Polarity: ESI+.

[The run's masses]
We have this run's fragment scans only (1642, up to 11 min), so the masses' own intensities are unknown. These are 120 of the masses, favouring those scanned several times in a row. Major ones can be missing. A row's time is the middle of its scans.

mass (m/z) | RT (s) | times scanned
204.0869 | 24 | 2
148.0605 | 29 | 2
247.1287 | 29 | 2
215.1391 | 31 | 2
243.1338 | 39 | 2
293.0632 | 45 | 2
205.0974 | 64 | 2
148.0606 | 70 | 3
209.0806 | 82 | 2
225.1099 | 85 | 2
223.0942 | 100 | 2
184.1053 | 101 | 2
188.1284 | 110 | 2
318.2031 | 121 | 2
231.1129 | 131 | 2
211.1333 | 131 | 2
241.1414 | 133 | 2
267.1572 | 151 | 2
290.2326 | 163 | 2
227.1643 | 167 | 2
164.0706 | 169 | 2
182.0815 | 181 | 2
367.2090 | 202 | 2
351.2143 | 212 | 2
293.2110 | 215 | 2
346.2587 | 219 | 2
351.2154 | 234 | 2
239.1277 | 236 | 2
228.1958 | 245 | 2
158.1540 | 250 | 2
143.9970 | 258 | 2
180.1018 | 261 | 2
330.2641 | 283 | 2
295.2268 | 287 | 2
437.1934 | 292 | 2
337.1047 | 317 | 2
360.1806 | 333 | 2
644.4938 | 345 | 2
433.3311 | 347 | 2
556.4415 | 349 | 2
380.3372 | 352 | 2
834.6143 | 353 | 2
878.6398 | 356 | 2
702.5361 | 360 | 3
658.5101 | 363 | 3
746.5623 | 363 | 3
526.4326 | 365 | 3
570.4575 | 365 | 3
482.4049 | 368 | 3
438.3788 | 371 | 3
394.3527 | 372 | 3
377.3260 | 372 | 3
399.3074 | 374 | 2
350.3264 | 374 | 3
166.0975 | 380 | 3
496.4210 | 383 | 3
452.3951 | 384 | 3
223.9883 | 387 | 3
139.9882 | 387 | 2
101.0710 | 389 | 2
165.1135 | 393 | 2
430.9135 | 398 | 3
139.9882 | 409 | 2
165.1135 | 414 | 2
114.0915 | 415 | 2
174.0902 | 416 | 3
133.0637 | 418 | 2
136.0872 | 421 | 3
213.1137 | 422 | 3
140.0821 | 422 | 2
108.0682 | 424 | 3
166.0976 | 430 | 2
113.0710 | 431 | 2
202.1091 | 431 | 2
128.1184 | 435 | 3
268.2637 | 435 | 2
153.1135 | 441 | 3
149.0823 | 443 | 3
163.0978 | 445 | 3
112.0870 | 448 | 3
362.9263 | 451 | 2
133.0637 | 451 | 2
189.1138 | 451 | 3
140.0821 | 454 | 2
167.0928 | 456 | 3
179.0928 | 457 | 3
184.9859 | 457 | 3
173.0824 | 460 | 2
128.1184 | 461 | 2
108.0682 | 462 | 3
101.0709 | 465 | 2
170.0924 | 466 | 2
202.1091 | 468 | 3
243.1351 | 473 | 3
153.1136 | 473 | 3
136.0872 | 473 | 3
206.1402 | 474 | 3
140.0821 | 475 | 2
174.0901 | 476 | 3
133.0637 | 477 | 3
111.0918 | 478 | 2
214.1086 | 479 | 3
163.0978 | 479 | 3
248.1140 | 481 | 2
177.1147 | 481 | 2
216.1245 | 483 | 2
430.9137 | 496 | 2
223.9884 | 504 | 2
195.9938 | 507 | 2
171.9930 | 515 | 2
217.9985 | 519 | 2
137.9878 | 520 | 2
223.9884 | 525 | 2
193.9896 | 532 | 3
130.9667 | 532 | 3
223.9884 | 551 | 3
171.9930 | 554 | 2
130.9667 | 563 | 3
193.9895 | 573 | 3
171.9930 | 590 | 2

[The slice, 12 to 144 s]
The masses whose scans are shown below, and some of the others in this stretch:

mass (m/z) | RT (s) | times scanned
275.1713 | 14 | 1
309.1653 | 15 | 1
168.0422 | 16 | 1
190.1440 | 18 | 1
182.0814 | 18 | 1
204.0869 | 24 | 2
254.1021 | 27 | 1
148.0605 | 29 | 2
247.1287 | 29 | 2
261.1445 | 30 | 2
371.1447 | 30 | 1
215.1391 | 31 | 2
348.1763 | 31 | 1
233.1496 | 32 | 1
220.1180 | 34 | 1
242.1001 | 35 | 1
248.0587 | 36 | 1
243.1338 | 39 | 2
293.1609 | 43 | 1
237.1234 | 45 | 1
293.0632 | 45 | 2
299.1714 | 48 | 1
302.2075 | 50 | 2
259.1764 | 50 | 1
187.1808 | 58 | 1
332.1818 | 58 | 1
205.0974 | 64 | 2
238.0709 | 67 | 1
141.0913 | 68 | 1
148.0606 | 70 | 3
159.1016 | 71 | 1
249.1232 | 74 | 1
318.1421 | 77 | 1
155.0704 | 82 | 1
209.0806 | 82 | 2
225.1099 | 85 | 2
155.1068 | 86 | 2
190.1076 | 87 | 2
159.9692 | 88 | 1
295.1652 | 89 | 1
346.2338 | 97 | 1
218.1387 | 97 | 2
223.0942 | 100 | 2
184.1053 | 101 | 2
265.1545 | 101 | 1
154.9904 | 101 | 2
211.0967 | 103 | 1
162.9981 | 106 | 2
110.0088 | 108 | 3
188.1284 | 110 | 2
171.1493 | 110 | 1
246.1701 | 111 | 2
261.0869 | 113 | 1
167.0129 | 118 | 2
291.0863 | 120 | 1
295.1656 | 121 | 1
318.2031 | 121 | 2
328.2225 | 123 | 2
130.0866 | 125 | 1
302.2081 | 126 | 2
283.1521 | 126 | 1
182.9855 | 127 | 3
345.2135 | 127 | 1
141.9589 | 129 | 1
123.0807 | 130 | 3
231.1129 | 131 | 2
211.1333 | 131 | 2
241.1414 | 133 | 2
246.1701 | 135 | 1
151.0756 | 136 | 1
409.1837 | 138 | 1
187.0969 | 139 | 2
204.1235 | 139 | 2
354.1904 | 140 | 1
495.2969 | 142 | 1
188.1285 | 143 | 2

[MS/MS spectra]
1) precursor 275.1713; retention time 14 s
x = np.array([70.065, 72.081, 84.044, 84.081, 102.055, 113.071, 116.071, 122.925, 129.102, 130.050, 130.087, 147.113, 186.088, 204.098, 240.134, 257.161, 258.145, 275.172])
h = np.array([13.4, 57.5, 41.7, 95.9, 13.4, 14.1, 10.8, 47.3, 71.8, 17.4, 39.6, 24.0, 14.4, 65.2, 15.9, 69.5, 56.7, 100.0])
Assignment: Ion C11H23N4O4+, likely [M+H]+ of C11H22N4O4; structure open. (p = 0.93).
Peak assignments: m/z 275.172 C11H23N4O4+ precursor | m/z 258.145 C11H20N3O4+ (loss of NH3) | m/z 257.161 C11H21N4O3+ (loss of H2O) | m/z 240.134 C11H18N3O3+ (loss of H2O + NH3) | m/z 204.098 C7H14N3O4+ (loss of C4H9N) | m/z 186.088 C7H12N3O3+ (loss of C4H11NO) | m/z 147.113 C6H15N2O2+ | m/z 130.087 C6H12NO2+ | m/z 130.050 C5H8NO3+ | m/z 129.102 C6H13N2O+ | m/z 116.071 C5H10NO2+ | m/z 113.071 C5H9N2O+ | m/z 102.055 C4H8NO2+ | m/z 84.081 C5H10N+ | m/z 84.044 C4H6NO+ | m/z 72.081 C4H10N+ | m/z 70.065 C4H8N+
Structure candidates for C11H22N4O4 [M+H]+, most likely first: N=C(NCCCCN)NC(CCCC(=O)O)C(=O)O: 0.24 | something else: 0.76

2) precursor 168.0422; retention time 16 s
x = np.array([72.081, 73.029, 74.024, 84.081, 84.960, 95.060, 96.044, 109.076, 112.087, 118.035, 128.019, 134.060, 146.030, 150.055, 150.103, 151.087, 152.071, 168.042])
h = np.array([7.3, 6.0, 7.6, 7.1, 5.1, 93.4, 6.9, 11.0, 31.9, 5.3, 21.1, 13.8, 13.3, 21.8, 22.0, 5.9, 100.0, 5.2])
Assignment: Ion formula probably C6H11KNO2+. Another ion of the same compound would help confirm this. Much of the strong signal is not assigned to this ion.

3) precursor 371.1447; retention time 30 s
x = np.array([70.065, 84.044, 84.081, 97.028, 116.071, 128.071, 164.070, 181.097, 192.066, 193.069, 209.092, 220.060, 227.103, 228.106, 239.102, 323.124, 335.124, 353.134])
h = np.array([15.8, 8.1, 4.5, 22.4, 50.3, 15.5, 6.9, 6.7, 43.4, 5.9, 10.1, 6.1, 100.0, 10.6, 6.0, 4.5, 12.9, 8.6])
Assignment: Ion formula C16H23N2O8+; adduct and structure open. (p = 1.00).
Peak assignments: m/z 353.134 C16H21N2O7+ (loss of H2O) | m/z 335.124 C16H19N2O6+ (loss of 2 H2O) | m/z 323.124 C15H19N2O6+ (loss of CH4O2) | m/z 239.102 C11H15N2O4+ | m/z 227.103 C10H15N2O4+ | m/z 220.060 C11H10NO4+ | m/z 209.092 C10H13N2O3+ | m/z 192.066 C10H10NO3+ | m/z 181.097 C9H13N2O2+ | m/z 164.070 C9H10NO2+ | m/z 128.071 C6H10NO2+ | m/z 116.071 C5H10NO2+ | m/z 97.028 C5H5O2+ | m/z 84.081 C5H10N+ | m/z 84.044 C4H6NO+ | m/z 70.065 C4H8N+

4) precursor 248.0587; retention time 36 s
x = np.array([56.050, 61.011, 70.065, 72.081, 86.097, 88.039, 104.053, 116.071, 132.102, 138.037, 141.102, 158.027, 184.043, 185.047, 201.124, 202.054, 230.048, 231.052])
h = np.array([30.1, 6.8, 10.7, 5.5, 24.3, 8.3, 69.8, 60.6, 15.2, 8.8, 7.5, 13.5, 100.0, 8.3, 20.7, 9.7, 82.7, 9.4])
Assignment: Ion C9H14NO5S+, likely [M+H]+ of C9H13NO5S; structure open. (p = 0.91). Likely class: Carboxylic acids and derivatives.
Peak assignments: m/z 230.048 C9H12NO4S+ (loss of H2O) | m/z 202.054 C8H12NO3S+ (loss of CH2O2) | m/z 184.043 C8H10NO2S+ (loss of CH2O2 + H2O) | m/z 158.027 C6H8NO2S+ (loss of C3H6O3) | m/z 138.037 C7H8NS+ | m/z 132.102 C6H14NO2+ | m/z 116.071 C5H10NO2+ | m/z 104.053 C4H10NS+ | m/z 88.039 C3H6NO2+ | m/z 86.097 C5H12N+ | m/z 72.081 C4H10N+ | m/z 70.065 C4H8N+ | m/z 61.011 C2H5S+ | m/z 56.050 C3H6N+
Structure candidates for C9H13NO5S [M+H]+, most likely first: CSCCC(NC(=O)C=CC(=O)O)C(=O)O: 0.33 | C=C(C(=O)O)C(=O)NC(CCSC)C(=O)O (in silico): 0.04 | something else: 0.63

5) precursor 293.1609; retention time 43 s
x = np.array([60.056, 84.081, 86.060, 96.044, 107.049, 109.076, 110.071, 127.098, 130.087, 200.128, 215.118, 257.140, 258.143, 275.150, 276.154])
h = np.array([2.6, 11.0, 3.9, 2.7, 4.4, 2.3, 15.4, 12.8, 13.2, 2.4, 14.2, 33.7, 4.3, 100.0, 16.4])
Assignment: Ion C14H21N4O3+; neutral C14H20N4O3, RDBE 7; structure open.
Peak assignments: m/z 275.150 C14H19N4O2+ (loss of H2O) | m/z 257.140 C14H17N4O+ (loss of 2 H2O) | m/z 215.118 C13H15N2O+ (loss of CH6N2O2) | m/z 130.087 C6H12NO2+ | m/z 127.098 C5H11N4+ | m/z 110.071 C5H8N3+ | m/z 107.049 C7H7O+ | m/z 84.081 C5H10N+

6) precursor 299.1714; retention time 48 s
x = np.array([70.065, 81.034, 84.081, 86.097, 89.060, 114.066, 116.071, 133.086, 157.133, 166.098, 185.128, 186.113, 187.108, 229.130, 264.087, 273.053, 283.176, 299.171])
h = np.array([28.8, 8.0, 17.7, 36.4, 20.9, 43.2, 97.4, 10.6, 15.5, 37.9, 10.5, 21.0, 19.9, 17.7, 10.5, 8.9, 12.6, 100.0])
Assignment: Ion formula C13H23N4O4+; adduct and structure open. Another ion of the same compound would help confirm this. (p = 0.95).
Peak assignments: m/z 299.171 C13H23N4O4+ precursor | m/z 229.130 C9H17N4O3+ (loss of C4H6O) | m/z 187.108 C8H15N2O3+ | m/z 186.113 C9H16NO3+ | m/z 185.128 C9H17N2O2+ | m/z 166.098 C8H12N3O+ | m/z 157.133 C8H17N2O+ | m/z 133.086 C6H13O3+ | m/z 116.071 C5H10NO2+ | m/z 114.066 C4H8N3O+ | m/z 89.060 C4H9O2+ | m/z 86.097 C5H12N+ | m/z 84.081 C5H10N+ | m/z 81.034 C5H5O+ | m/z 70.065 C4H8N+

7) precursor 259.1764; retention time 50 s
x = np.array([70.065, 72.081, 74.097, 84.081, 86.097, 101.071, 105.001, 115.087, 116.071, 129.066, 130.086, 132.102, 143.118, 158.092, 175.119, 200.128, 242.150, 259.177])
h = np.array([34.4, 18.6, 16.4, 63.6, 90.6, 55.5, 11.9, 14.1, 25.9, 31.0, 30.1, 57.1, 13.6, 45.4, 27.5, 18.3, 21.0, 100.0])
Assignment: Ion C11H23N4O3+, likely [M+H]+ of C11H22N4O3; structure open. (p = 0.93).
Peak assignments: m/z 259.177 C11H23N4O3+ precursor | m/z 242.150 C11H20N3O3+ (loss of NH3) | m/z 200.128 C10H18NO3+ (loss of CH5N3) | m/z 175.119 C6H15N4O2+ (loss of C5H8O) | m/z 158.092 C6H12N3O2+ | m/z 143.118 C7H15N2O+ | m/z 132.102 C6H14NO2+ | m/z 130.086 C6H12NO2+ | m/z 129.066 C5H9N2O2+ | m/z 116.071 C5H10NO2+ | m/z 115.087 C5H11N2O+ | m/z 101.071 C4H9N2O+ | m/z 86.097 C5H12N+ | m/z 84.081 C5H10N+ | m/z 74.097 C4H12N+ | m/z 72.081 C4H10N+ | m/z 70.065 C4H8N+

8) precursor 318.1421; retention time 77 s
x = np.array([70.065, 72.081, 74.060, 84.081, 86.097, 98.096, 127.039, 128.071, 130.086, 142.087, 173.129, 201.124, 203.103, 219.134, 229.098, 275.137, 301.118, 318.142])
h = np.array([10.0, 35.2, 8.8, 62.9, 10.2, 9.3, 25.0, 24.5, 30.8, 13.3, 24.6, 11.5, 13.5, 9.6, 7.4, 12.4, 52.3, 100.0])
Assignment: Ion formula C14H21N3NaO4+; adduct and structure open. Another ion of the same compound would help confirm this. (p = 0.96).
Peak assignments: m/z 318.142 C14H21N3NaO4+ precursor | m/z 275.137 C13H20N2NaO3+ (loss of HNCO) | m/z 229.098 C13H13N2O2+ | m/z 219.134 C9H19N2O4+ (loss of C5H2NNa) | m/z 203.103 C8H15N2O4+ | m/z 201.124 C9H17N2O3+ | m/z 173.129 C8H17N2O2+ | m/z 142.087 C7H12NO2+ | m/z 130.086 C6H12NO2+ | m/z 128.071 C6H10NO2+ | m/z 127.039 C6H7O3+ | m/z 98.096 C6H12N+ | m/z 86.097 C5H12N+ | m/z 84.081 C5H10N+ | m/z 74.060 C3H8NO+ | m/z 72.081 C4H10N+ | m/z 70.065 C4H8N+

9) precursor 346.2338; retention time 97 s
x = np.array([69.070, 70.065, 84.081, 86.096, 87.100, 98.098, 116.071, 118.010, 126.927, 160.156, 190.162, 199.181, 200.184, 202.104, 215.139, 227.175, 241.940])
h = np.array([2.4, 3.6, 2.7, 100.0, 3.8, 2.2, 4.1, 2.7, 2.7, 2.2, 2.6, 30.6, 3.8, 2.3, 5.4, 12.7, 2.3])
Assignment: Ion C16H32N3O5+, likely [M+H]+ of C16H31N3O5; structure open. (p = 0.97). Likely class: Polypeptides.
Peak assignments: m/z 227.175 C12H23N2O2+ | m/z 215.139 C10H19N2O3+ | m/z 199.181 C11H23N2O+ | m/z 116.071 C5H10NO2+ | m/z 86.096 C5H12N+

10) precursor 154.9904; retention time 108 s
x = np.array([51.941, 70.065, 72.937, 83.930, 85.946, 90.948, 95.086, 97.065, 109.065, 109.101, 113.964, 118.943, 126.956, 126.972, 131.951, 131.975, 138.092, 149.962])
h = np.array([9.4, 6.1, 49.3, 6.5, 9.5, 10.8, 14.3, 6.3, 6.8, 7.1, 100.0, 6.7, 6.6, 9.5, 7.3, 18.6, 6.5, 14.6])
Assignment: Reads as inorganic or metal-containing ion. (p = 0.80)

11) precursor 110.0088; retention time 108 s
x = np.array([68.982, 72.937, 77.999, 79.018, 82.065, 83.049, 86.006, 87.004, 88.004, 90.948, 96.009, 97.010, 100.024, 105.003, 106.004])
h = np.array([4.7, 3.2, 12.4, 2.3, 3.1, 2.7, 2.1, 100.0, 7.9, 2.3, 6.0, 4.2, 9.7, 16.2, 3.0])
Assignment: Probably not a sample metabolite as such: magnesium adduct ion, MgC3H4NO2+. (p = 0.94)

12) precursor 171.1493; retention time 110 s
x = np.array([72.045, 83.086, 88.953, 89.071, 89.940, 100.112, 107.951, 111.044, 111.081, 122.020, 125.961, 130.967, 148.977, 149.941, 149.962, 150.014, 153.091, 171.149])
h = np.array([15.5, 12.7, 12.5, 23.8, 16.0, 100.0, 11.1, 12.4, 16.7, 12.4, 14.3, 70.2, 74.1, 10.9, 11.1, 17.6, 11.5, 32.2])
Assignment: Ion formula probably C9H19N2O+. Much of the strong signal is not assigned to this ion.

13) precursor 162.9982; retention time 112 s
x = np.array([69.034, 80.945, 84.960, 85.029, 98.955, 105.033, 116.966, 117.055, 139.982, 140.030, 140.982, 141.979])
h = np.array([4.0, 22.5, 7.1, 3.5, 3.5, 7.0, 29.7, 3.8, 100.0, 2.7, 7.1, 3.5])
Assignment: Reads as inorganic or metal-containing ion. (p = 0.80)

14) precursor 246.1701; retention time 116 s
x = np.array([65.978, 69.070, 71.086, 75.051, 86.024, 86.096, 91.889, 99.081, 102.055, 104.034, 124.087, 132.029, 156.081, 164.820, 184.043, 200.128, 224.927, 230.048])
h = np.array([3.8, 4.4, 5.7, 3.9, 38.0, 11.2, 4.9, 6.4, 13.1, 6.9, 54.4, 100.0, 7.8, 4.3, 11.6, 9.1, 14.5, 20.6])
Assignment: Ion formula probably C12H24NO4+. (p = 0.87).
Peak assignments: m/z 200.128 C10H18NO3+ (loss of C2H6O) | m/z 132.029 C4H6NO4+ | m/z 104.034 C3H6NO3+ | m/z 102.055 C4H8NO2+ | m/z 99.081 C6H11O+ | m/z 86.096 C5H12N+ | m/z 86.024 C3H4NO2+ | m/z 71.086 C5H11+ | m/z 69.070 C5H9+

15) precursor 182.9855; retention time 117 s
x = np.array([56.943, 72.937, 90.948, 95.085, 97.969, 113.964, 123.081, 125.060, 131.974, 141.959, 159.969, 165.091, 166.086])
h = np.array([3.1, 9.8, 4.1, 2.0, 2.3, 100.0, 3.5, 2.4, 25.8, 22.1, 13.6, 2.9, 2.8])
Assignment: Reads as inorganic or metal-containing ion. (p = 0.80)

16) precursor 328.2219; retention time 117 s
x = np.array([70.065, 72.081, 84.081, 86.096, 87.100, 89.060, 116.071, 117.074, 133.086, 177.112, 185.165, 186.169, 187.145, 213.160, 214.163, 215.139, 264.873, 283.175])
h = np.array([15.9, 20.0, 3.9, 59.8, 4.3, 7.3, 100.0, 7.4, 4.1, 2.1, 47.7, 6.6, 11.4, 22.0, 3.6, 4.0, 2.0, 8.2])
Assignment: Ion C16H30N3O4+, likely [M+H]+ of C16H29N3O4; structure open. (p = 0.98).
Peak assignments: m/z 213.160 C11H21N2O2+ | m/z 187.145 C9H19N2O2+ | m/z 185.165 C10H21N2O+ | m/z 116.071 C5H10NO2+ | m/z 86.096 C5H12N+ | m/z 72.081 C4H10N+ | m/z 70.065 C4H8N+
Structure candidates for C16H29N3O4 [M+H]+, most likely first: Ile-Val-Pro, CCC(C)C(N)C(=O)NC(C(=O)N1CCCC1C(=O)O)C(C)C: 0.10 | Val-Ile-Pro, CCC(C)C(NC(=O)C(N)C(C)C)C(=O)N1CCCC1C(=O)O: 0.08 | Leu-Val-Pro, CC(C)CC(N)C(=O)NC(C(=O)N1CCCC1C(=O)O)C(C)C: 0.06 | Val-Leu-Pro, CC(C)CC(NC(=O)C(N)C(C)C)C(=O)N1CCCC1C(=O)O: 0.04 | something else: 0.72

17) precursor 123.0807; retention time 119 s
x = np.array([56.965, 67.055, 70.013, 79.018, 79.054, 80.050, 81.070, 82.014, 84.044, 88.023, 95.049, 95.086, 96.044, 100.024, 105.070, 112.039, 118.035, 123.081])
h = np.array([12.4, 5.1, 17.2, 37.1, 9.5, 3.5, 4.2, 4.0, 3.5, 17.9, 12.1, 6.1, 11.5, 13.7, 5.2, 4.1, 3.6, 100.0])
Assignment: Ion C8H11O+, likely [M+H]+ of C8H10O; structure open.

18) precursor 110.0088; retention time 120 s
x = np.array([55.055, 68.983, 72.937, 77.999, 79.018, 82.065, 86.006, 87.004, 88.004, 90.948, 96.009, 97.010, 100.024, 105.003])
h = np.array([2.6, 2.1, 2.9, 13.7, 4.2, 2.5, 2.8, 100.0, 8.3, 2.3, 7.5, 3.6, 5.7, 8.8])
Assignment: Probably not a sample metabolite as such: magnesium adduct ion, MgC3H4NO2+. (p = 0.94)

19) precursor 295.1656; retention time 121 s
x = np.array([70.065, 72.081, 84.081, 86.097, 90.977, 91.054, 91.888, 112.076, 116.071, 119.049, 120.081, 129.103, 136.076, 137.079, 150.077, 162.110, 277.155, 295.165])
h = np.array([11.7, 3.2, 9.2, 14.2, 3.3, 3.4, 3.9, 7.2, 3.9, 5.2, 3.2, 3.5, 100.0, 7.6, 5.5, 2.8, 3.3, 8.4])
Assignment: H-Tyr-Ile-OH, CCC(C)C(NC(=O)C(N)Cc1ccc(O)cc1)C(=O)O or a close isomer (C15H22N2O4, [M+H]+). (p = 0.91). Likely class: Carboxylic acids and derivatives.
Peak assignments: m/z 295.165 C15H23N2O4+ precursor | m/z 136.076 C8H10NO+ | m/z 119.049 C8H7O+ | m/z 112.076 C6H10NO+ | m/z 86.097 C5H12N+ | m/z 84.081 C5H10N+ | m/z 70.065 C4H8N+
Structure candidates for C15H22N2O4 [M+H]+, most likely first: H-Tyr-Ile-OH, CCC(C)C(NC(=O)C(N)Cc1ccc(O)cc1)C(=O)O: 0.16 | H-Tyr-Leu-OH, CC(C)CC(NC(=O)C(N)Cc1ccc(O)cc1)C(=O)O: 0.09 | something else: 0.75

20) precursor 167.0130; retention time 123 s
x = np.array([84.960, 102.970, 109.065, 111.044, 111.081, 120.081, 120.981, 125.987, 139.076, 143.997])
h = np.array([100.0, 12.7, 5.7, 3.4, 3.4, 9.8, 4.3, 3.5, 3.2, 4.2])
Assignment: Probably not a sample metabolite as such: calcium adduct ion, CaC5H7N2O2+. (p = 0.54)

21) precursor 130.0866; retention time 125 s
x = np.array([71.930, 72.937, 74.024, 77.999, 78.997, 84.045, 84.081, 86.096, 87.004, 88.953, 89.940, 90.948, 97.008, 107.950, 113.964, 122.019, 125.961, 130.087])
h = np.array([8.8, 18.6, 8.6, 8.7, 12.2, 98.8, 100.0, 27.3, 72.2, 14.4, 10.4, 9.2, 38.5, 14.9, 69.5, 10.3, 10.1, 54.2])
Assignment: Ion formula C6H12NO2+; adduct and structure open.

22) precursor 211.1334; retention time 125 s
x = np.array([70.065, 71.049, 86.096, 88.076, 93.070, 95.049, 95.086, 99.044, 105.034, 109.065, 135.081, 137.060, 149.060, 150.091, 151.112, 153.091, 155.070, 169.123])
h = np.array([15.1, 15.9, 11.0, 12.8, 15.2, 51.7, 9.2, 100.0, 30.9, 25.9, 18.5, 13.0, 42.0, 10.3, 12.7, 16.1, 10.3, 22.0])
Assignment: Losses from the precursor: C2H2O to 169.123, C4H8 to 155.070, C2H4O2 to 151.112. Fragments with one fitting formula: 169.123 C10H17O2+, 155.070 C8H11O3+, 153.091 C9H13O2+, 151.112 C10H15O+, 150.091 C9H12NO+, 137.060 C8H9O2+, 135.081 C9H11O+, 109.065 C7H9O+, 99.044 C5H7O2+, 95.086 C7H11+, 95.049 C6H7O+, 93.070 C7H9+, 88.076 C4H10NO+, 86.096 C5H12N+, 71.049 C4H7O+.

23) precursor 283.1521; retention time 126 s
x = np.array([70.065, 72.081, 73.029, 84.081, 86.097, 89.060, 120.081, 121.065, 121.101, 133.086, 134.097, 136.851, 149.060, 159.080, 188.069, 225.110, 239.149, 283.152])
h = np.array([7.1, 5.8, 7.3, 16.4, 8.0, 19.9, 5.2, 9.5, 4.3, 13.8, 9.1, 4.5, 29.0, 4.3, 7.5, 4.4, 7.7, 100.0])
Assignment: Fragments with one fitting formula: 134.097 C9H12N+, 133.086 C6H13O3+, 121.101 C9H13+, 120.081 C8H10N+, 89.060 C4H9O2+, 86.097 C5H12N+, 84.081 C5H10N+, 73.029 C3H5O2+, 72.081 C4H10N+, 70.065 C4H8N+.

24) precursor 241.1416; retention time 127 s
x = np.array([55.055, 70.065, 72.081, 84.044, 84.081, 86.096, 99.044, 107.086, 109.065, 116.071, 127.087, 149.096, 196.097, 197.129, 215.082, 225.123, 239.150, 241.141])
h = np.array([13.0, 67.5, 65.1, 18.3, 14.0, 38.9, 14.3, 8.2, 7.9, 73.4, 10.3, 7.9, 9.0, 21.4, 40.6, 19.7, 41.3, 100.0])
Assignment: Fragments with one fitting formula: 99.044 C5H7O2+, 86.096 C5H12N+, 84.081 C5H10N+, 72.081 C4H10N+, 70.065 C4H8N+, 55.055 C4H7+.

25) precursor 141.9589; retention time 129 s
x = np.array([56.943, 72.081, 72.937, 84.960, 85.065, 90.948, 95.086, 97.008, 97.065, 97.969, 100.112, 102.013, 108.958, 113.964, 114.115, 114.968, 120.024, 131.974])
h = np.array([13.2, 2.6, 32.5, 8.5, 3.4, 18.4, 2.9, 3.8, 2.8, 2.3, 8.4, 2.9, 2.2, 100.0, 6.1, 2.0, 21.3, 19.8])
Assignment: Reads as inorganic or metal-containing ion. (p = 0.80)

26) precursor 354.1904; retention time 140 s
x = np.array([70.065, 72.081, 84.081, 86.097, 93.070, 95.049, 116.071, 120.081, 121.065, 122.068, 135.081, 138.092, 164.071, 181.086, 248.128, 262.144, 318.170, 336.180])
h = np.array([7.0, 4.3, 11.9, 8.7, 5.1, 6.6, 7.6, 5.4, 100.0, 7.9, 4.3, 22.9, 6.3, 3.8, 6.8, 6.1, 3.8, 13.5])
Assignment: Ion C18H28NO6+, likely [M+H]+ of C18H27NO6; structure open. (p = 0.91). Likely class: Phenols.
Peak assignments: m/z 262.144 C15H20NO3+ (loss of C3H8O3) | m/z 248.128 C14H18NO3+ | m/z 164.071 C9H10NO2+ | m/z 138.092 C8H12NO+ | m/z 135.081 C9H11O+ | m/z 121.065 C8H9O+ | m/z 120.081 C8H10N+ | m/z 116.071 C5H10NO2+ | m/z 95.049 C6H7O+ | m/z 93.070 C7H9+ | m/z 86.097 C5H12N+ | m/z 84.081 C5H10N+ | m/z 72.081 C4H10N+ | m/z 70.065 C4H8N+

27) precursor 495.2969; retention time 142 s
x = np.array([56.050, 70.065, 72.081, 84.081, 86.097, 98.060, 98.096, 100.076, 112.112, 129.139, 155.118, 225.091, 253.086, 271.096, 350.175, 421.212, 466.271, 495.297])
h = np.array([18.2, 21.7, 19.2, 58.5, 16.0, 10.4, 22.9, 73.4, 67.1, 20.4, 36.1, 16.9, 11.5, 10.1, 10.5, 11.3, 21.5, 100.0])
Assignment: Ion C28H39N4O4+, likely [M+H]+ of C28H38N4O4; structure open. (p = 0.92). Likely class: Macrolactams.
Peak assignments: m/z 495.297 C28H39N4O4+ precursor | m/z 466.271 C27H36N3O4+ (loss of CH3N) | m/z 421.212 C25H29N2O4+ (loss of C3H10N2) | m/z 350.175 C22H24NO3+ | m/z 271.096 C16H15O4+ | m/z 253.086 C16H13O3+ | m/z 225.091 C15H13O2+ | m/z 155.118 C8H15N2O+ | m/z 129.139 C7H17N2+ | m/z 112.112 C7H14N+ | m/z 100.076 C5H10NO+ | m/z 98.096 C6H12N+ | m/z 98.060 C5H8NO+ | m/z 86.097 C5H12N+ | m/z 84.081 C5H10N+ | m/z 72.081 C4H10N+ | m/z 70.065 C4H8N+ | m/z 56.050 C3H6N+
Structure candidates for C28H38N4O4 [M+H]+, most likely first: O=C1CC2NCCCNCCCCN(CCCN1)C(=O)CCc1ccc(O)c(c1)Oc1ccc2cc1 (in silico): 0.17 | O=C1CC2NCCCNCCCCN(CCCN1)C(=O)C(Cc1ccc(O)cc1)c1cc2ccc1O (in silico): 0.03 | something else: 0.80

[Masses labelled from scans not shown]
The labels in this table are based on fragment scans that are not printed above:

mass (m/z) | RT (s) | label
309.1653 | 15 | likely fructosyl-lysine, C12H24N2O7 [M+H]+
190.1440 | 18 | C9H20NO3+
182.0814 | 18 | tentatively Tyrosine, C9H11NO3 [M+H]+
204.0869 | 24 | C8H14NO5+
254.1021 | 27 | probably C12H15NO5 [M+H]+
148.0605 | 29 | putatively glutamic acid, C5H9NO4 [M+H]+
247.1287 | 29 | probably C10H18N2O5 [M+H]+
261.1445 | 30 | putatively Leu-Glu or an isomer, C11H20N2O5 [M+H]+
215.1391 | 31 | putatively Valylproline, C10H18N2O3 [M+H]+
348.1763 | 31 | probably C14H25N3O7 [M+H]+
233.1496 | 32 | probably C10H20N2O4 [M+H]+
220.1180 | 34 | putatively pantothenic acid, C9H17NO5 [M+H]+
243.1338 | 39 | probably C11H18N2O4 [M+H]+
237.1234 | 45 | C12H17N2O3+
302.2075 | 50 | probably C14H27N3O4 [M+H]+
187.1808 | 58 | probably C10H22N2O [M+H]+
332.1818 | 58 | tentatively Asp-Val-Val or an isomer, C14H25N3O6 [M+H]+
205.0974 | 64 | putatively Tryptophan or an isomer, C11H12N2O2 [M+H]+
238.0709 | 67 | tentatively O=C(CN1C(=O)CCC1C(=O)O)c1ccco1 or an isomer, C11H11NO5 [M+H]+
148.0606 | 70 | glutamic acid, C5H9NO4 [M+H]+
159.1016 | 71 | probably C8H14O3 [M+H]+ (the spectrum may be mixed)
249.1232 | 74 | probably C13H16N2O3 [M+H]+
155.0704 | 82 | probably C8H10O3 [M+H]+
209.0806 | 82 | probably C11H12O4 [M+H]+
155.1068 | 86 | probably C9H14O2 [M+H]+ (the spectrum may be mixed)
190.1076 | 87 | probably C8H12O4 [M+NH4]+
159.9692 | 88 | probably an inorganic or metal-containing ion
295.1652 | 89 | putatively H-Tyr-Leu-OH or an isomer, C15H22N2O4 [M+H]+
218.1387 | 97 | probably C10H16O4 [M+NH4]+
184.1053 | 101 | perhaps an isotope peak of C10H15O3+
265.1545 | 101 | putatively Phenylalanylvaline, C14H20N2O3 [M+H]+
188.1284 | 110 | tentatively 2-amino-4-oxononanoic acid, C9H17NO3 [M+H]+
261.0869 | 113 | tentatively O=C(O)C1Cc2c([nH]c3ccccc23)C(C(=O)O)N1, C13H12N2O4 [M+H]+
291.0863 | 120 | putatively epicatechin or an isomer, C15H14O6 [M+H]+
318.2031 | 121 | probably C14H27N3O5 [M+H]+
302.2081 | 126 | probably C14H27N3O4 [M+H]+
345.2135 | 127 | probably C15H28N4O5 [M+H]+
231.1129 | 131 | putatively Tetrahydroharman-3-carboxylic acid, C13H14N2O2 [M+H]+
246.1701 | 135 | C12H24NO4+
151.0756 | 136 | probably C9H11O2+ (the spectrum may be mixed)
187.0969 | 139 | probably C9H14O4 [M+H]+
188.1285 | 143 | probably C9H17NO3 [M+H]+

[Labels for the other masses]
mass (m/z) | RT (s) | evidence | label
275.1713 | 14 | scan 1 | probably C11H22N4O4 [M+H]+
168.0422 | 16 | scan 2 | tentatively C6H11KNO2+ (the spectrum may be mixed)
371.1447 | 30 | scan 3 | C16H23N2O8+
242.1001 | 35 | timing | probably [M+Na]+ of the molecule that gives 220.1180 (putatively pantothenic acid)
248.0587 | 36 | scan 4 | probably C9H13NO5S [M+H]+
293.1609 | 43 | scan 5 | C14H21N4O3+
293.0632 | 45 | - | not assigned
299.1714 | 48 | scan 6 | probably C13H23N4O4+
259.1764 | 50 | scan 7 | probably C11H22N4O3 [M+H]+
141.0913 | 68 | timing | probably [M+H-H2O]+ of the molecule that gives 159.1016 (C8H14O3)
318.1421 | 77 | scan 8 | probably C14H21N3NaO4+
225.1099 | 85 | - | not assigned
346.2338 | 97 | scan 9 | probably C16H31N3O5 [M+H]+
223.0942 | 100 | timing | probably [M+Na]+ of the molecule that gives 218.1387 (C10H16O4)
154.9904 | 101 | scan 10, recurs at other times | probably an inorganic or metal-containing ion (perhaps background, or a peak's tail)
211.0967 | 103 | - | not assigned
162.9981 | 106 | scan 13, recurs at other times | probably an inorganic or metal-containing ion (perhaps background, or a peak's tail)
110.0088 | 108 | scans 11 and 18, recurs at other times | probably a magnesium adduct ion (perhaps background, or a peak's tail)
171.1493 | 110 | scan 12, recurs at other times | tentatively C9H19N2O+ (the spectrum may be mixed) (perhaps background, or a peak's tail)
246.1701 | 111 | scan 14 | tentatively C12H24NO4+
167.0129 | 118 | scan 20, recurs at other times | probably a calcium adduct ion (perhaps background, or a peak's tail)
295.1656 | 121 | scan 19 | H-Tyr-Ile-OH or an isomer, C15H22N2O4 [M+H]+
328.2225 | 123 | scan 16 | probably C16H29N3O4 [M+H]+
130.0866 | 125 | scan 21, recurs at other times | probably C6H12NO2+ (perhaps background, or a peak's tail)
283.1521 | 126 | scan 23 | not assigned
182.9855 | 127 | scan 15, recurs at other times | probably an inorganic or metal-containing ion (perhaps background, or a peak's tail)
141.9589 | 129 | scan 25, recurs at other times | probably an inorganic or metal-containing ion (perhaps background, or a peak's tail)
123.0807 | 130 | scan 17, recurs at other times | probably C8H10O [M+H]+ (perhaps background, or a peak's tail)
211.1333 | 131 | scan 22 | not assigned
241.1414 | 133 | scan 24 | not assigned
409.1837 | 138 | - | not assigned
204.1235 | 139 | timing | probably [M+NH4]+ of the molecule that gives 187.0969 (C9H14O4)
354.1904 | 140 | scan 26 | probably C18H27NO6 [M+H]+
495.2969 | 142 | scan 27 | probably C28H38N4O4 [M+H]+

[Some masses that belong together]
- At 34 s, 2 masses probably come from one molecule, putatively pantothenic acid (C9H17NO5): 220.1180 [M+H]+ and 242.1001 [M+Na]+.
- At 71 s, 2 masses probably come from one molecule, C8H14O3: 159.1016 [M+H]+ and 141.0913 [M+H-H2O]+.
- At 97 s, 2 masses probably come from one molecule, C10H16O4: 218.1387 [M+NH4]+ and 223.0942 [M+Na]+.
- At 139 s, 2 masses probably come from one molecule, C9H14O4: 187.0969 [M+H]+ and 204.1235 [M+NH4]+.